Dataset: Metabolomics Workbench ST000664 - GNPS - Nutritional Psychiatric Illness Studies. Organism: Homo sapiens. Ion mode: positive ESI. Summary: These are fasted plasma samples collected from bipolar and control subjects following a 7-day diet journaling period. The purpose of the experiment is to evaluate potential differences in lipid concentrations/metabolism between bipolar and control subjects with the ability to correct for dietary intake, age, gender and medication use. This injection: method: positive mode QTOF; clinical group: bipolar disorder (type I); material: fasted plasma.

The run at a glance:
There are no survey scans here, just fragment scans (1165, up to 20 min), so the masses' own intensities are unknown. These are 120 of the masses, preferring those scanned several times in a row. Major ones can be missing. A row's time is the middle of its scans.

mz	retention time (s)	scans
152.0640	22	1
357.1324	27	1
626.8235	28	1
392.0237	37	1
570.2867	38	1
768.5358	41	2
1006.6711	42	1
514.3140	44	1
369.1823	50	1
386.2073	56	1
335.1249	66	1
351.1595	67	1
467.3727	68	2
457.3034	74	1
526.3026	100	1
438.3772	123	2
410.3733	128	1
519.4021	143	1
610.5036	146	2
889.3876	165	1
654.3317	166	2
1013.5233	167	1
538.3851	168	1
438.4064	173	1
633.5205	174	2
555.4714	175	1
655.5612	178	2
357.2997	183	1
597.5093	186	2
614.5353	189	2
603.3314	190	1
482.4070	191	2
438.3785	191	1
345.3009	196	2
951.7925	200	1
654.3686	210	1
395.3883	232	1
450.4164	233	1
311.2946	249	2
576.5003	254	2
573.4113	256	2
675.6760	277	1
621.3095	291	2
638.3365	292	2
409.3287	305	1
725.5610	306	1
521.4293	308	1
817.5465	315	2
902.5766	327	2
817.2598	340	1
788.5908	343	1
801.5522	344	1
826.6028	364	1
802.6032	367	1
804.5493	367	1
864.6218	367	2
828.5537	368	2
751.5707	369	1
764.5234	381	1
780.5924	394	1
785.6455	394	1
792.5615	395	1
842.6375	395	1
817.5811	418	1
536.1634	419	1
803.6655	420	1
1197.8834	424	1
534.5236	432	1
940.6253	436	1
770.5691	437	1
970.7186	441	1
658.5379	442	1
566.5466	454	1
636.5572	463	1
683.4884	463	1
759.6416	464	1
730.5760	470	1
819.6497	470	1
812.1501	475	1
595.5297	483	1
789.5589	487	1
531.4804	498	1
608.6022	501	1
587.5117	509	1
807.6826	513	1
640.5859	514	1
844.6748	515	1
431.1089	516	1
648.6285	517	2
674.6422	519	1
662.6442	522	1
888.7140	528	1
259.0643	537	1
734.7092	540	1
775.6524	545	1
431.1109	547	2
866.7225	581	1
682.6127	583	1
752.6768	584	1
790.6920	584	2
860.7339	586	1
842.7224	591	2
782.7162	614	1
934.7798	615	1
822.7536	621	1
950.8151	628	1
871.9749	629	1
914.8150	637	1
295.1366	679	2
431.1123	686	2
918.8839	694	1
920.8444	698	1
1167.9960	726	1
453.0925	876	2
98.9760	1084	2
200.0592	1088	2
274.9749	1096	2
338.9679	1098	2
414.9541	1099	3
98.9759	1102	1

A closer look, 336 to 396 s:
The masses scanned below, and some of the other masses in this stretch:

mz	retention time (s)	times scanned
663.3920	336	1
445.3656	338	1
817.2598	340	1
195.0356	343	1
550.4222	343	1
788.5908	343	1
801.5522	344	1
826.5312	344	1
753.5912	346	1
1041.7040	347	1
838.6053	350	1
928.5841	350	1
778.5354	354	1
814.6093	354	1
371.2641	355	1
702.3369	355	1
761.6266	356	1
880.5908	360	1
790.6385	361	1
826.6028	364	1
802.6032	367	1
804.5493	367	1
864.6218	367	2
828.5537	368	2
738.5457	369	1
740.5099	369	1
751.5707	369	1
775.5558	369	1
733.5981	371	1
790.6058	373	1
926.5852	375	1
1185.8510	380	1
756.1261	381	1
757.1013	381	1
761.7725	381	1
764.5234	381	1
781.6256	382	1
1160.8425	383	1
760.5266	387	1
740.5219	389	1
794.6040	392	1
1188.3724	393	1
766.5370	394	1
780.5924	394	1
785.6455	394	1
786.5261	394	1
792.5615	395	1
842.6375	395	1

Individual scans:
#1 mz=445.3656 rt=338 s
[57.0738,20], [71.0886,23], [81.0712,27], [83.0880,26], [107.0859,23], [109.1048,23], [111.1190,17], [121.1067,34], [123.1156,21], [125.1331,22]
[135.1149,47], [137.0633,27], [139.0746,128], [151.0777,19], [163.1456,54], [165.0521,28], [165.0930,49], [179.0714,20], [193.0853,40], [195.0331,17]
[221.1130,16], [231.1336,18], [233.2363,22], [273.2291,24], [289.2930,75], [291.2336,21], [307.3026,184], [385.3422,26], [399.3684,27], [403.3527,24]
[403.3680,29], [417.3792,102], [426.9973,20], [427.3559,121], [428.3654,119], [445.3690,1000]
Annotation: Ion formula C29H49O3+; adduct and structure open. This scan alone may not settle the call.

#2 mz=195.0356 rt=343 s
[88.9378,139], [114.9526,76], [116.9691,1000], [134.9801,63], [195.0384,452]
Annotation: Likely inorganic or metal-containing ion.

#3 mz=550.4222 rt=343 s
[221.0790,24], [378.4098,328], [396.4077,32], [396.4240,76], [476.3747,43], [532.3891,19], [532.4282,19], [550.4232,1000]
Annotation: A weak lead: LPC O-21:1, C29H60NO6P, [M+H]+.
Fragment ions: 378.4098 C26H52N+ (C3H9O6P lost); 550.4232 C29H61NO6P+ precursor

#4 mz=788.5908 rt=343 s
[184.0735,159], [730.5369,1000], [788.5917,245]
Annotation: Ion formula probably C42H83N3O8P+.
Structure candidates for C42H82N3O8P [M+H]+, most likely first: CCCCCCCCCCCCCCCC(=O)OCC(COP(=O)([O-])OCC[N+](C)(C)C)OC(=O)CCCCCCCCCCCCC1(CCCC)N=N1 0.14; CCCCCCCCCCCCCCCCCC(=O)OCC(COP(=O)([O-])OCC[N+](C)(C)C)OC(=O)CCCCCCCCCCC1(CCCC)N=N1 0.05; CCCCCCCCCCCCCCCCCC(=O)OCC(COP(=O)([O-])OCC[N+](C)(C)C)OC(=O)CCCCC1(CCCCCCCCCC)N=N1 0.03; other 0.78
Fragment ions: 184.0735 C5H15NO4P+; 730.5369 C40H77NO8P+ (C2H6N2 lost); 788.5917 C42H83N3O8P+ precursor

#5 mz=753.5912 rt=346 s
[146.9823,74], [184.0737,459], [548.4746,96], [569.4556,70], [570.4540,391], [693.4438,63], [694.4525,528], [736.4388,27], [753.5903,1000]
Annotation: Ion formula probably C43H82N2O6P+.
Fragment ions: 184.0737 C5H15NO4P+; 753.5903 C43H82N2O6P+ precursor

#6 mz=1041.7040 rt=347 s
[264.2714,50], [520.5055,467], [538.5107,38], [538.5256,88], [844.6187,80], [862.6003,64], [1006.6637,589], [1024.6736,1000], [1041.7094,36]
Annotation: C52H101N2O18+; most likely C52H97NO18 as [M+NH4]+. No structure assigned. Class: Sphingolipids.
Fragment ions: 844.6187 C46H86NO12+ (C6H15NO6 lost); 862.6003 C49H84NO11+; 1006.6637 C52H96NO17+ (H2O + NH3 lost); 1024.6736 C52H98NO18+ (NH3 lost); 1041.7094 C52H101N2O18+ precursor

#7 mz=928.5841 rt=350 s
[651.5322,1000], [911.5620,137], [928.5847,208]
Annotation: A weak lead: PI 40:6, C49H83O13P, [M+NH4]+.
Fragment ions: 911.5620 C49H84O13P+ (NH3 lost); 928.5847 C49H87NO13P+ precursor

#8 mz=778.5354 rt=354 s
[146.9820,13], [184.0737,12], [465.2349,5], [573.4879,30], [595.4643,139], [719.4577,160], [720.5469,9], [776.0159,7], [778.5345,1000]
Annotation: Ion formula probably C42H78NNaO8P+.
Fragment ions: 146.9820 C2H5NaO4P+; 778.5345 C42H78NNaO8P+ precursor

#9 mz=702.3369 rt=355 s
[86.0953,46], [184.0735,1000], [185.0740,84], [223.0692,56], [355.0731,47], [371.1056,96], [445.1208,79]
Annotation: Tentative formulas, best first: C40H46F2N3O6+, score 0.84. Top candidate: [M+H]+ of C40H45F2N3O6.

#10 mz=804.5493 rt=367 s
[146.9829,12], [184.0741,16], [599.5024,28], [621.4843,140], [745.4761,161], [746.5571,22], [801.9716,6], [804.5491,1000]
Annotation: C44H80NNaO8P+; most likely C44H80NO8P as [M+Na]+. No structure assigned. Class: Glycerophospholipids.
Fragment ions: 146.9829 C2H5NaO4P+; 745.4761 C41H71NaO8P+ (C3H9N lost); 804.5491 C44H80NNaO8P+ precursor

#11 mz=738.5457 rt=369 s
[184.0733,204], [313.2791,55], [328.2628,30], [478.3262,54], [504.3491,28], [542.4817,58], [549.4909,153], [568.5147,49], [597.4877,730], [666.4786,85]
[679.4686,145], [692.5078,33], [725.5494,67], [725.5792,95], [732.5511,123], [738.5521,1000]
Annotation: Probably HexCer 34:1;O3, C40H77NO9, as [M+Na]+. This ion alone may not settle the call.
Fragment ions: 542.4817 C32H64NO5+ (C8H13NaO4 lost); 692.5078 C38H71NNaO8+ (C2H6O lost); 738.5521 C40H77NNaO9+ precursor

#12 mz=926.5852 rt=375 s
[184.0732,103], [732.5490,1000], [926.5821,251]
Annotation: Ion formula probably C51H86NNaO10P+. This ion alone may not settle the call.

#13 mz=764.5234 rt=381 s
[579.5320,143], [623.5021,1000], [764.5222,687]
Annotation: Ion formula C43H75NO8P+; adduct and structure open.

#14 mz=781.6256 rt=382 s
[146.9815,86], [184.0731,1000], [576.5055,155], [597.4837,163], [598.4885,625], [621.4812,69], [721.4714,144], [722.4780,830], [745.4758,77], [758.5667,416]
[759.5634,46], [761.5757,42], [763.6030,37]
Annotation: Ion formula C45H86N2O6P+; adduct and structure open. This scan alone may not settle the call.

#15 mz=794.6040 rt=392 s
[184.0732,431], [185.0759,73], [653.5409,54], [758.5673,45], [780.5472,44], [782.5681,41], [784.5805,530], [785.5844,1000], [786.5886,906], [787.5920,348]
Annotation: Ion formula probably C46H85NO7P+. Much of the strong signal is not assigned to this ion.

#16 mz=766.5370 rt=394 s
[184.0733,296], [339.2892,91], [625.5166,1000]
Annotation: Ion formula C43H77NO8P+; adduct and structure open.

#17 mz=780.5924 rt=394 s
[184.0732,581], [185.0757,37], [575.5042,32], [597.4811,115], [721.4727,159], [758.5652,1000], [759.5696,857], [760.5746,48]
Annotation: Ion formula probably C42H84N3NaO6P+. This ion alone may not settle the call.

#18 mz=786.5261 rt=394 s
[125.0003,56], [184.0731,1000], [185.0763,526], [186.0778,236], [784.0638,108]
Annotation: Ion formula probably C40H78NNaO10P+. This ion alone may not settle the call.

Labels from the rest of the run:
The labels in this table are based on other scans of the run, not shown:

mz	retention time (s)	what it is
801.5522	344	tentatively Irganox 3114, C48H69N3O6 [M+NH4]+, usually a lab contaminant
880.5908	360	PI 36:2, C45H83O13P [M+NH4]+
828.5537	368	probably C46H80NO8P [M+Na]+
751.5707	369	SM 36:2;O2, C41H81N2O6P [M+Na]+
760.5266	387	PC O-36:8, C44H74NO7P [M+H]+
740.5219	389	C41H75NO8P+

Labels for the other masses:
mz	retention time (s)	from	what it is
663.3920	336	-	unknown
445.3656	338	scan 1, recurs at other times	probably C29H49O3+ (perhaps background, or a peak's tail)
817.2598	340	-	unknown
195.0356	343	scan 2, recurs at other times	probably an inorganic or metal-containing ion (perhaps background, or a peak's tail)
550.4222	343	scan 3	tentatively LPC O-21:1, C29H60NO6P [M+H]+
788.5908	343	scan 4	tentatively C42H83N3O8P+
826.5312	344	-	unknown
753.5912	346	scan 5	tentatively C43H82N2O6P+
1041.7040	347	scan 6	probably C52H97NO18 [M+NH4]+
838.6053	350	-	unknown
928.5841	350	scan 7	tentatively PI 40:6, C49H83O13P [M+NH4]+
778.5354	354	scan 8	tentatively C42H78NNaO8P+
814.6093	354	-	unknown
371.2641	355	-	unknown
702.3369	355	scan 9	unknown
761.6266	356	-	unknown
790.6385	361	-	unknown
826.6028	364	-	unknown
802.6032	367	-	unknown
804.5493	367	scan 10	probably C44H80NO8P [M+Na]+
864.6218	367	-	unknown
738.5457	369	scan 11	likely HexCer 34:1;O3, C40H77NO9 [M+Na]+
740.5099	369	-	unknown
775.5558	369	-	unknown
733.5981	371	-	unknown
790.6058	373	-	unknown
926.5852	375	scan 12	tentatively C51H86NNaO10P+
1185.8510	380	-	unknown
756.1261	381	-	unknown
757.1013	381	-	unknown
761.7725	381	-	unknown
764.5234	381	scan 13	probably C43H75NO8P+
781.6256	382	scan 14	probably C45H86N2O6P+
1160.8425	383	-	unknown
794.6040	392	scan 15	tentatively C46H85NO7P+ (the spectrum may be mixed)
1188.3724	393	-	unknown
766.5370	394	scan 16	probably C43H77NO8P+
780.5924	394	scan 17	tentatively C42H84N3NaO6P+
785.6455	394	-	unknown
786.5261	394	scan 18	tentatively C40H78NNaO10P+
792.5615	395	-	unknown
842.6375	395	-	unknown